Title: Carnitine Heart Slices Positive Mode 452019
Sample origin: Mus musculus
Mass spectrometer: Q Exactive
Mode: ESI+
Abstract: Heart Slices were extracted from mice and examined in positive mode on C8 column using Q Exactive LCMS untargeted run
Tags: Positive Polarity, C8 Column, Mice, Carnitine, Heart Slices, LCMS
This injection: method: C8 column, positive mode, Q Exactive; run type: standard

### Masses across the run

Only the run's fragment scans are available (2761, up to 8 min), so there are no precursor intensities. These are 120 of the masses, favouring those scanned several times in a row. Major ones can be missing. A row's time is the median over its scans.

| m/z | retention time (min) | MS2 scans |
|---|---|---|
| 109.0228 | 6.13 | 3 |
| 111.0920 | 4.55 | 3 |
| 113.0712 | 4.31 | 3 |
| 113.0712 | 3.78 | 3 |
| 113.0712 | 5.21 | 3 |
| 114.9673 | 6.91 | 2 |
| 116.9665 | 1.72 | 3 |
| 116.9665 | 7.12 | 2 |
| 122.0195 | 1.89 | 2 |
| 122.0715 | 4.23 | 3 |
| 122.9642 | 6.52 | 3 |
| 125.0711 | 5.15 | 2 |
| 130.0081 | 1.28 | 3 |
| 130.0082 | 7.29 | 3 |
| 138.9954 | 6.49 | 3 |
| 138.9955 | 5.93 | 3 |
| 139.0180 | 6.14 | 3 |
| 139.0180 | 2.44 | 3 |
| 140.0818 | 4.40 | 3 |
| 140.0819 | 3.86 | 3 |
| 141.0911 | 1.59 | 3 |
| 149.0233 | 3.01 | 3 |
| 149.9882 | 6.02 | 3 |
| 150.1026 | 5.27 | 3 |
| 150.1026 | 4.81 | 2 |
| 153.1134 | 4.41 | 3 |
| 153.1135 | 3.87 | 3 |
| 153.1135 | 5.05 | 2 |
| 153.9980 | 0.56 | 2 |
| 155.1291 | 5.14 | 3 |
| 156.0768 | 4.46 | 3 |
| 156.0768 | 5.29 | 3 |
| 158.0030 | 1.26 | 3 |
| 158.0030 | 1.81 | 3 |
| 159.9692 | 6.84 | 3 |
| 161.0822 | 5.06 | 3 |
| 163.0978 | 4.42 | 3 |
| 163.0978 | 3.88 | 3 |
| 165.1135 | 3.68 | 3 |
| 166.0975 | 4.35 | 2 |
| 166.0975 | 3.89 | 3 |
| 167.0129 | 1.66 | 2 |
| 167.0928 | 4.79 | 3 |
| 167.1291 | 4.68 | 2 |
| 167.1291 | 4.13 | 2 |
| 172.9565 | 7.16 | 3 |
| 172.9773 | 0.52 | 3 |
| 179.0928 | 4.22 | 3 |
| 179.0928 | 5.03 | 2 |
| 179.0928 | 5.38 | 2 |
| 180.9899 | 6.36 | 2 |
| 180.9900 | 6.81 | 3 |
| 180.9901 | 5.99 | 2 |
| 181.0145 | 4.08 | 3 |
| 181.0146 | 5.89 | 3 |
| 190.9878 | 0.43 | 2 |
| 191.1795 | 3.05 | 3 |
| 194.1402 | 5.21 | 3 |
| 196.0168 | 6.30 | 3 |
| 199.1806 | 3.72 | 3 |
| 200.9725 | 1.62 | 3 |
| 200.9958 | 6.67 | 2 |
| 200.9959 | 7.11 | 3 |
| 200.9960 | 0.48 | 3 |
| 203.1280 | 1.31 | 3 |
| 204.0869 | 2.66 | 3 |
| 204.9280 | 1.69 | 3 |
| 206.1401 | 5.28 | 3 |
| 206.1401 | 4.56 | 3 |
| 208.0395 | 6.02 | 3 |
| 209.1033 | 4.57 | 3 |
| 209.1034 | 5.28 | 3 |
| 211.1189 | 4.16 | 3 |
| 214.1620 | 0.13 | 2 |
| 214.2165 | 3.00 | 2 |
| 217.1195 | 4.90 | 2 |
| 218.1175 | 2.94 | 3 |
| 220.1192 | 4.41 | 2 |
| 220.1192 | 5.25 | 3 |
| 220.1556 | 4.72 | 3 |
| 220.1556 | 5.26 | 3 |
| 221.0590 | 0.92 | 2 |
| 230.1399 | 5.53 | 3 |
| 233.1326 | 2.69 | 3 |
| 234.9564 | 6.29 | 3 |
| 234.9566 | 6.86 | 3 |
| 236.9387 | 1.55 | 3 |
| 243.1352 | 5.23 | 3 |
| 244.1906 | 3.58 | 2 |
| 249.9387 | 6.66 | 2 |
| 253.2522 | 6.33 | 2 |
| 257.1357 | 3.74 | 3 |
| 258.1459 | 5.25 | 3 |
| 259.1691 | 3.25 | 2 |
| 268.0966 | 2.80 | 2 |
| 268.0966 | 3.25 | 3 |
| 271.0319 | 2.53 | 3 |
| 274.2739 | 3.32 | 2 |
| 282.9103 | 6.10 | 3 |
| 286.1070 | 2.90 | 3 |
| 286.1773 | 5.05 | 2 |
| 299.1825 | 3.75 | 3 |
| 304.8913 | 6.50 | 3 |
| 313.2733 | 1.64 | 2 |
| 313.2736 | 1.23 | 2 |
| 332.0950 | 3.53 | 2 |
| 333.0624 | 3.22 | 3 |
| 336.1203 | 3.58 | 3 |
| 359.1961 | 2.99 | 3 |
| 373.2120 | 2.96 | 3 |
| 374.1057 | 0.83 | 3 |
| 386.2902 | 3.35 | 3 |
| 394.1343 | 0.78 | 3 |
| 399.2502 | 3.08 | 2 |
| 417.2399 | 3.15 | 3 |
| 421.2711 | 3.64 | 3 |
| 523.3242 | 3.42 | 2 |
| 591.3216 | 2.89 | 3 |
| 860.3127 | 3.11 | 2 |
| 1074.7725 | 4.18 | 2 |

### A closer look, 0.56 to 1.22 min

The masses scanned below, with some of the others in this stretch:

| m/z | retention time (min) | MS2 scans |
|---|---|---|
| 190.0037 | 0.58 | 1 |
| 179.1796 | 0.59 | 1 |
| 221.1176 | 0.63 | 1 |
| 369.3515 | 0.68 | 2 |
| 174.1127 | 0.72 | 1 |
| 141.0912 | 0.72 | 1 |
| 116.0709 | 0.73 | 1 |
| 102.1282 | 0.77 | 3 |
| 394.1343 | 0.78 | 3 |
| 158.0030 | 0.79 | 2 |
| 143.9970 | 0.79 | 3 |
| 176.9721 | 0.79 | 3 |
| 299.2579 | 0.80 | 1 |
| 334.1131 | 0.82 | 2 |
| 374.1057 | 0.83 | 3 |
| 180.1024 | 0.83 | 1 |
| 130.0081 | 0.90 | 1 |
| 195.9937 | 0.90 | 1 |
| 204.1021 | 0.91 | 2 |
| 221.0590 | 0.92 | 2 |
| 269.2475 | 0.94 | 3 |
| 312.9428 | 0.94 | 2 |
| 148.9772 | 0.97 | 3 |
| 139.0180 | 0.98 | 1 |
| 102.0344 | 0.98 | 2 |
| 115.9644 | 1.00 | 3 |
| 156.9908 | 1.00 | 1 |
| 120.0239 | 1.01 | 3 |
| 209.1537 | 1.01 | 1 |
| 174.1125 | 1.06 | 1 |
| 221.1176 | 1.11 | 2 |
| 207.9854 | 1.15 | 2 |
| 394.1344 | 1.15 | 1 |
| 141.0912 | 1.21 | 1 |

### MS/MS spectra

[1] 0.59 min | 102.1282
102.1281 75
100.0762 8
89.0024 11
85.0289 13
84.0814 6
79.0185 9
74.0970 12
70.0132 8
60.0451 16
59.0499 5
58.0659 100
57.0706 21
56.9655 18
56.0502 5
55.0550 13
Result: C6H16N+; most likely C6H15N as [M+H]+. No structure assigned.
Peak assignments: 55.0550 C4H7+ | 57.0706 C4H9+ | 58.0659 C3H8N+ | 74.0970 C4H12N+ | 102.1281 precursor

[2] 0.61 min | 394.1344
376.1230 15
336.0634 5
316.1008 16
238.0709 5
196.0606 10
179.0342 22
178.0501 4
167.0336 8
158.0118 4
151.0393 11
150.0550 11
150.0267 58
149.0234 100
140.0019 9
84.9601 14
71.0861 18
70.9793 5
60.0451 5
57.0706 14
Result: C15H24NO11+; most likely C15H23NO11 as [M+H]+. No structure assigned.
Peak assignments: 57.0706 C4H9+ | 60.0451 C2H6NO+ | 71.0861 C5H11+ | 149.0234 C8H5O3+ | 150.0550 C8H8NO2+ | 151.0393 C8H7O3+ | 167.0336 C8H7O4+ | 178.0501 C9H8NO3+ | 179.0342 C9H7O4+ | 196.0606 C9H10NO4+ | 376.1230 C15H22NO10+
Structure candidates for C15H23NO11 [M+H]+, most likely first: 10% CC(=O)NC1C(O)CC(O)(C(=O)O)OC1C(OC(C)=O)C(O)COC(C)=O | 4% CC(=O)NC(C(O)CC(=O)C(=O)O)C(O)C(OC(C)=O)C(O)COC(C)=O | 4% CC(=O)NC1C(O)CC(O)(C(=O)O)OC1C(O)C(COC(C)=O)OC(C)=O | 82% not listed

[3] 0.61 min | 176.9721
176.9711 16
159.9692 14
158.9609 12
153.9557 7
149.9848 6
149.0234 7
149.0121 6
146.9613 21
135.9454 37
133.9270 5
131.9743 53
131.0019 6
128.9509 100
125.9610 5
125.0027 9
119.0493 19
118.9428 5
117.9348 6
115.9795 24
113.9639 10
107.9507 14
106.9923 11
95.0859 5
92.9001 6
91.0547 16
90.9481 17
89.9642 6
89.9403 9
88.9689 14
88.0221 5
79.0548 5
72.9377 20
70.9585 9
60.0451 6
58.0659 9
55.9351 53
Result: Reads as inorganic or metal-containing ion.

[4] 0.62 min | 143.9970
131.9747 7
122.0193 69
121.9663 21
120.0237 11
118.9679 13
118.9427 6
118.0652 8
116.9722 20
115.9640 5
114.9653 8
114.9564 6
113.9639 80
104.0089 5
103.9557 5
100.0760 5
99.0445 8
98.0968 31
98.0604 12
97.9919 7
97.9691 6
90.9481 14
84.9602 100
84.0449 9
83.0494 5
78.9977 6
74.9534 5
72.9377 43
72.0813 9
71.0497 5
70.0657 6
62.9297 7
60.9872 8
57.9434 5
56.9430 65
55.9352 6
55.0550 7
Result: Reads as inorganic or metal-containing ion.

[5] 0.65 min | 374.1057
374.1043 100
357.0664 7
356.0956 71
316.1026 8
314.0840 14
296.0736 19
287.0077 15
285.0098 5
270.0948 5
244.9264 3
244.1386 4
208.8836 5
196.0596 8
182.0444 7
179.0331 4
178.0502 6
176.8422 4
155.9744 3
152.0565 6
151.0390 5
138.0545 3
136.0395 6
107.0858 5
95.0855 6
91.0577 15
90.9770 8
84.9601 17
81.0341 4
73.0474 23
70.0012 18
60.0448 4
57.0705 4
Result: Ion formula probably C13H21NNaO10+.
Peak assignments: 57.0705 C4H9+ | 60.0448 C2H6NO+ | 81.0341 C5H5O+ | 95.0855 C7H11+ | 107.0858 C8H11+ | 136.0395 C7H6NO2+ | 138.0545 C7H8NO2+ | 151.0390 C8H7O3+ | 178.0502 C9H8NO3+ | 179.0331 C9H7O4+ | 182.0444 C8H8NO4+ | 270.0948 C10H17NNaO6+ | 296.0736 C11H15NNaO7+ | 314.0840 C11H17NNaO8+ | 316.1026 C13H18NO8+ | 356.0956 C13H19NNaO9+ | 374.1043 precursor
Structure candidates for C13H21NO10 [M+Na]+, most likely first: 12% N-Acetyl-9-O-acetylneuraminic acid, CC(=O)NC1C(O)CC(O)(C(=O)O)OC1C(O)C(O)COC(C)=O | 9% 7-O-Acetyl-N-acetylneuraminic acid, CC(=O)NC1C(O)CC(O)(C(=O)O)OC1C(OC(C)=O)C(O)CO | 5% CC(=O)NC1C(OC(C)=O)CC(O)(C(=O)O)OC1C(O)C(O)CO | 74% not listed

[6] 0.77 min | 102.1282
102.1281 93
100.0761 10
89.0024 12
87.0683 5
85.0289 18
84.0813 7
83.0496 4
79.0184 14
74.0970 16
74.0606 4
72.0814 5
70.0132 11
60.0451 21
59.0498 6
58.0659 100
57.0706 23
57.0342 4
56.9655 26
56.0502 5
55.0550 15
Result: C6H16N+; most likely C6H15N as [M+H]+. No structure assigned.
Peak assignments: 55.0550 C4H7+ | 57.0706 C4H9+ | 58.0659 C3H8N+ | 72.0814 C4H10N+ | 74.0970 C4H12N+ | 102.1281 precursor

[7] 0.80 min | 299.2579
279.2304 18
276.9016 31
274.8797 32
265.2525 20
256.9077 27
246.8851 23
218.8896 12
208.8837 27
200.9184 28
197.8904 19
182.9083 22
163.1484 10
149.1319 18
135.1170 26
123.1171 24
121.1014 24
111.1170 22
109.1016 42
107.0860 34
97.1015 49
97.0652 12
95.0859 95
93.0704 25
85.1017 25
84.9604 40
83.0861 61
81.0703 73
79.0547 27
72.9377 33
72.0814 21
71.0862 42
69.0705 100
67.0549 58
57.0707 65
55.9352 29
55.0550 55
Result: Composition C18H35O3+; not identified further.
Peak assignments: 55.0550 C4H7+ | 57.0707 C4H9+ | 67.0549 C5H7+ | 69.0705 C5H9+ | 71.0862 C5H11+ | 79.0547 C6H7+ | 81.0703 C6H9+ | 83.0861 C6H11+ | 85.1017 C6H13+ | 93.0704 C7H9+ | 95.0859 C7H11+ | 97.0652 C6H9O+ | 97.1015 C7H13+ | 107.0860 C8H11+ | 109.1016 C8H13+ | 111.1170 C8H15+ | 121.1014 C9H13+ | 123.1171 C9H15+ | 135.1170 C10H15+ | 149.1319 C11H17+ | 163.1484 C12H19+

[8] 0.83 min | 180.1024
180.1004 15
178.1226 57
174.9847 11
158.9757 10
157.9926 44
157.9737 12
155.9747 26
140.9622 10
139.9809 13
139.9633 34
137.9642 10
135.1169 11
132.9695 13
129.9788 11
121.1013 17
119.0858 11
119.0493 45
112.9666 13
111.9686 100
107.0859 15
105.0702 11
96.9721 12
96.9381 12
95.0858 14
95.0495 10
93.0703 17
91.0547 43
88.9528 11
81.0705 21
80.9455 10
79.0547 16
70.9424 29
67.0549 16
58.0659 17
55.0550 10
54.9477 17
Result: Neutral losses: C2H5NO2 to 105.0702. Small ions: 121.1013 C9H13+, 119.0858 C9H11+, 107.0859 C8H11+, 105.0702 C8H9+, 95.0858 C7H11+, 95.0495 C6H7O+, 93.0703 C7H9+, 91.0547 C7H7+, 81.0705 C6H9+, 79.0547 C6H7+. No confident formula. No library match.

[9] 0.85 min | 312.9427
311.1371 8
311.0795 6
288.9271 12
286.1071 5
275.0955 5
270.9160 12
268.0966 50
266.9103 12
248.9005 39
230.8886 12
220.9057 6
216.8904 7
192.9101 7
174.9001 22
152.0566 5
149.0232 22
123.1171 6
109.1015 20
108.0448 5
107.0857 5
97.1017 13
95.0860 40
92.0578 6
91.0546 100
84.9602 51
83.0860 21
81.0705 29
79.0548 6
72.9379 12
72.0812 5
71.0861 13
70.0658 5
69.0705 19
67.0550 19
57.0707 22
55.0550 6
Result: Small ions: 109.1015 C8H13+, 108.0448 C6H6NO+, 107.0857 C8H11+, 97.1017 C7H13+, 95.0860 C7H11+, 91.0546 C7H7+, 83.0860 C6H11+, 81.0705 C6H9+, 79.0548 C6H7+, 72.0812 C4H10N+, 71.0861 C5H11+. No confident formula. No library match.

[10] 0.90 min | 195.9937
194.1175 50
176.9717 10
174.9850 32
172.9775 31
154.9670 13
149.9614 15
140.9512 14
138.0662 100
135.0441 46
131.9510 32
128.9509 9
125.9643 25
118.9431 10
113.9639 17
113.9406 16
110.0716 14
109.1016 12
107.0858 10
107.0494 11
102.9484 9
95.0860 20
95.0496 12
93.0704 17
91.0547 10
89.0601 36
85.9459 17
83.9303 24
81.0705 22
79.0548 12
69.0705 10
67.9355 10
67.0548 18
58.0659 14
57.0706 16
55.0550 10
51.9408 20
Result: Reads as inorganic or metal-containing ion.

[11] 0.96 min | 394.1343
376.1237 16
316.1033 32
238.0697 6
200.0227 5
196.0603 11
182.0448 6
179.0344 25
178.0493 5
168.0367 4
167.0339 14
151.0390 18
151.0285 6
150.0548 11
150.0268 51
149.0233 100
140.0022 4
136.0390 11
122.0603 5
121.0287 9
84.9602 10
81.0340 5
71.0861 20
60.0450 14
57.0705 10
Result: C15H24NO11+; most likely C15H23NO11 as [M+H]+. No structure assigned.
Peak assignments: 57.0705 C4H9+ | 60.0450 C2H6NO+ | 71.0861 C5H11+ | 81.0340 C5H5O+ | 121.0287 C7H5O2+ | 122.0603 C7H8NO+ | 136.0390 C7H6NO2+ | 149.0233 C8H5O3+ | 150.0548 C8H8NO2+ | 151.0390 C8H7O3+ | 167.0339 C8H7O4+ | 178.0493 C9H8NO3+ | 179.0344 C9H7O4+ | 182.0448 C8H8NO4+ | 196.0603 C9H10NO4+ | 316.1033 C13H18NO8+ | 376.1237 C15H22NO10+
Structure candidates for C15H23NO11 [M+H]+, most likely first: 10% CC(=O)NC1C(O)CC(O)(C(=O)O)OC1C(OC(C)=O)C(O)COC(C)=O | 4% CC(=O)NC(C(O)CC(=O)C(=O)O)C(O)C(OC(C)=O)C(O)COC(C)=O | 4% CC(=O)NC1C(O)CC(O)(C(=O)O)OC1C(O)C(COC(C)=O)OC(C)=O | 82% not listed

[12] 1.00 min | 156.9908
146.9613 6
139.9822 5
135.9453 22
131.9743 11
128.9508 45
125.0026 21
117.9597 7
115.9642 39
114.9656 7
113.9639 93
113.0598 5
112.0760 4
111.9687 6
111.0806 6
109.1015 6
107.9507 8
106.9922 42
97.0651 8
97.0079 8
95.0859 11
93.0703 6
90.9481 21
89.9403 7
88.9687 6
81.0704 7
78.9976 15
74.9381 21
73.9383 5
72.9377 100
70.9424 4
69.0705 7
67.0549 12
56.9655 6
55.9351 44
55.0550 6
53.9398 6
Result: Reads as inorganic or metal-containing ion.

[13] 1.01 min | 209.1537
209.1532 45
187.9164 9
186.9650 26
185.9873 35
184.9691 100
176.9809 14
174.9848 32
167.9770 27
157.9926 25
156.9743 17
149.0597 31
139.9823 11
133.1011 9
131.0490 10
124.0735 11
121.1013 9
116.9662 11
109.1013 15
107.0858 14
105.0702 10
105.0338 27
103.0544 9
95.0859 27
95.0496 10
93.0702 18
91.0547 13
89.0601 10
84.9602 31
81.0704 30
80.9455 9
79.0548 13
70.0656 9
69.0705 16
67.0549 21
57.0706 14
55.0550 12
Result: Ion formula probably C13H21O2+. The call may need more than this one scan. Much of the strong signal is not assigned to this ion.

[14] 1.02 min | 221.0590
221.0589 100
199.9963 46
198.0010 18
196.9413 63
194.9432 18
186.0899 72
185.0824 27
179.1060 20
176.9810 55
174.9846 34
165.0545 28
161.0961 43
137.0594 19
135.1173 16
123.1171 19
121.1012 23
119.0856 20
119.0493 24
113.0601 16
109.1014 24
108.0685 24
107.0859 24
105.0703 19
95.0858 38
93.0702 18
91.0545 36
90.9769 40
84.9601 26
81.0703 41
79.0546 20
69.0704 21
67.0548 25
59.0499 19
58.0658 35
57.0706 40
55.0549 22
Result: Composition C15H9O2+; not identified further. Possibly formed in the source. Much of the strong signal is not assigned to this ion.

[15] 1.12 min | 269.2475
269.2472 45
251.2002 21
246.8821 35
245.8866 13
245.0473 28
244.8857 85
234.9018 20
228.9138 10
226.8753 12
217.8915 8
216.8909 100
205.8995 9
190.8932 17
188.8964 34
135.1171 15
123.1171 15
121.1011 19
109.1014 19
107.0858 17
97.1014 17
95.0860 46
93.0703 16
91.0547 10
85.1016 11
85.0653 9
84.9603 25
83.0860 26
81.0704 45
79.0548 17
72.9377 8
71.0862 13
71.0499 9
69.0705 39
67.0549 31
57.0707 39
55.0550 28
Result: Composition C17H33O2+; not identified further.
Peak assignments: 55.0550 C4H7+ | 57.0707 C4H9+ | 67.0549 C5H7+ | 69.0705 C5H9+ | 71.0499 C4H7O+ | 71.0862 C5H11+ | 79.0548 C6H7+ | 81.0704 C6H9+ | 83.0860 C6H11+ | 85.0653 C5H9O+ | 85.1016 C6H13+ | 91.0547 C7H7+ | 93.0703 C7H9+ | 95.0860 C7H11+ | 97.1014 C7H13+ | 107.0858 C8H11+ | 109.1014 C8H13+ | 121.1011 C9H13+ | 123.1171 C9H15+ | 135.1171 C10H15+ | 269.2472 precursor

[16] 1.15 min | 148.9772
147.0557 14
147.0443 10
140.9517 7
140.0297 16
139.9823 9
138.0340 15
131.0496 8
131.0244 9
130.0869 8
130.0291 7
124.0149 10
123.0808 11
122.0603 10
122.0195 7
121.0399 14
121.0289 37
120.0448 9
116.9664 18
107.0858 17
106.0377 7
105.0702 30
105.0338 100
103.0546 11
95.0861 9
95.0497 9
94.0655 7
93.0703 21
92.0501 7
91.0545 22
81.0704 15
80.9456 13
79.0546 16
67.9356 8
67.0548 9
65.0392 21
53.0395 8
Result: No confident formula. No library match.

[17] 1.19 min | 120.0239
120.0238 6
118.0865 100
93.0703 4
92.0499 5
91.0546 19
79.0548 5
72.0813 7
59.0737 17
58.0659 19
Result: No confident formula. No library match.

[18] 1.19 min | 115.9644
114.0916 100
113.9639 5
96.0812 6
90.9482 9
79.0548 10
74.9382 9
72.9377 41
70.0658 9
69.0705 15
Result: No confident formula. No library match.

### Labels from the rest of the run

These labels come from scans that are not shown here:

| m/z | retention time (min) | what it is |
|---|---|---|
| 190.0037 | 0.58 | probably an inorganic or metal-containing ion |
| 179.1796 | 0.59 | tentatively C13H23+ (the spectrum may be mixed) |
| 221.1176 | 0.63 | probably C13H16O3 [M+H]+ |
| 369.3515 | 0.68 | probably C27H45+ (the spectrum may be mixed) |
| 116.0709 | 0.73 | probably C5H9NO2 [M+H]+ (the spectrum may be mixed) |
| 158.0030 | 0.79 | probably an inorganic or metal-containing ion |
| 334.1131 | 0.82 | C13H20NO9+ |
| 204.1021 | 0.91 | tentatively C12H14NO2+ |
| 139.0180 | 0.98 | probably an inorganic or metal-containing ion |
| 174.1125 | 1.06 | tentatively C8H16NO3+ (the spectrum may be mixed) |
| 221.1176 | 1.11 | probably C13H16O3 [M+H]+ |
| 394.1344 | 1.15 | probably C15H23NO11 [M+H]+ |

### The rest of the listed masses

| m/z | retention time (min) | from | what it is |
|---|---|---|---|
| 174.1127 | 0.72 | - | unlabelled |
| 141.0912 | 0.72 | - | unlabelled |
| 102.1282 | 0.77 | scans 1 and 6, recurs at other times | probably C6H15N [M+H]+ (perhaps background, or a peak's tail) |
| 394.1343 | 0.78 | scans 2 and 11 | probably C15H23NO11 [M+H]+ |
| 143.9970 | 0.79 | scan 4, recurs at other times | probably an inorganic or metal-containing ion (perhaps background, or a peak's tail) |
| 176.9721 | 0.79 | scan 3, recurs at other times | probably an inorganic or metal-containing ion (perhaps background, or a peak's tail) |
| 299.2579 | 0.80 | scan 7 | C18H35O3+ |
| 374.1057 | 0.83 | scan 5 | tentatively C13H21NNaO10+ |
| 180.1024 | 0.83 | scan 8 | unlabelled |
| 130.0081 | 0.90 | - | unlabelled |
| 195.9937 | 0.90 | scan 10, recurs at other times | probably an inorganic or metal-containing ion (perhaps background, or a peak's tail) |
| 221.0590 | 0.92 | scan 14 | probably C15H9O2+ (the spectrum may be mixed) |
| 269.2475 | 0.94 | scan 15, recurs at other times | C17H33O2+ (perhaps background, or a peak's tail) |
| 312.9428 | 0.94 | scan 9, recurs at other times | unlabelled (perhaps background, or a peak's tail) |
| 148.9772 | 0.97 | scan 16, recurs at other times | unlabelled (perhaps background, or a peak's tail) |
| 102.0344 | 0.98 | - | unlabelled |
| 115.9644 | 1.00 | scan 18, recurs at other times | unlabelled (perhaps background, or a peak's tail) |
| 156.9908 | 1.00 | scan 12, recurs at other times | probably an inorganic or metal-containing ion (perhaps background, or a peak's tail) |
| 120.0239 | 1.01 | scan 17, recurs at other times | unlabelled (perhaps background, or a peak's tail) |
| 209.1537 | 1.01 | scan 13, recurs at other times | tentatively C13H21O2+ (the spectrum may be mixed) (perhaps background, or a peak's tail) |
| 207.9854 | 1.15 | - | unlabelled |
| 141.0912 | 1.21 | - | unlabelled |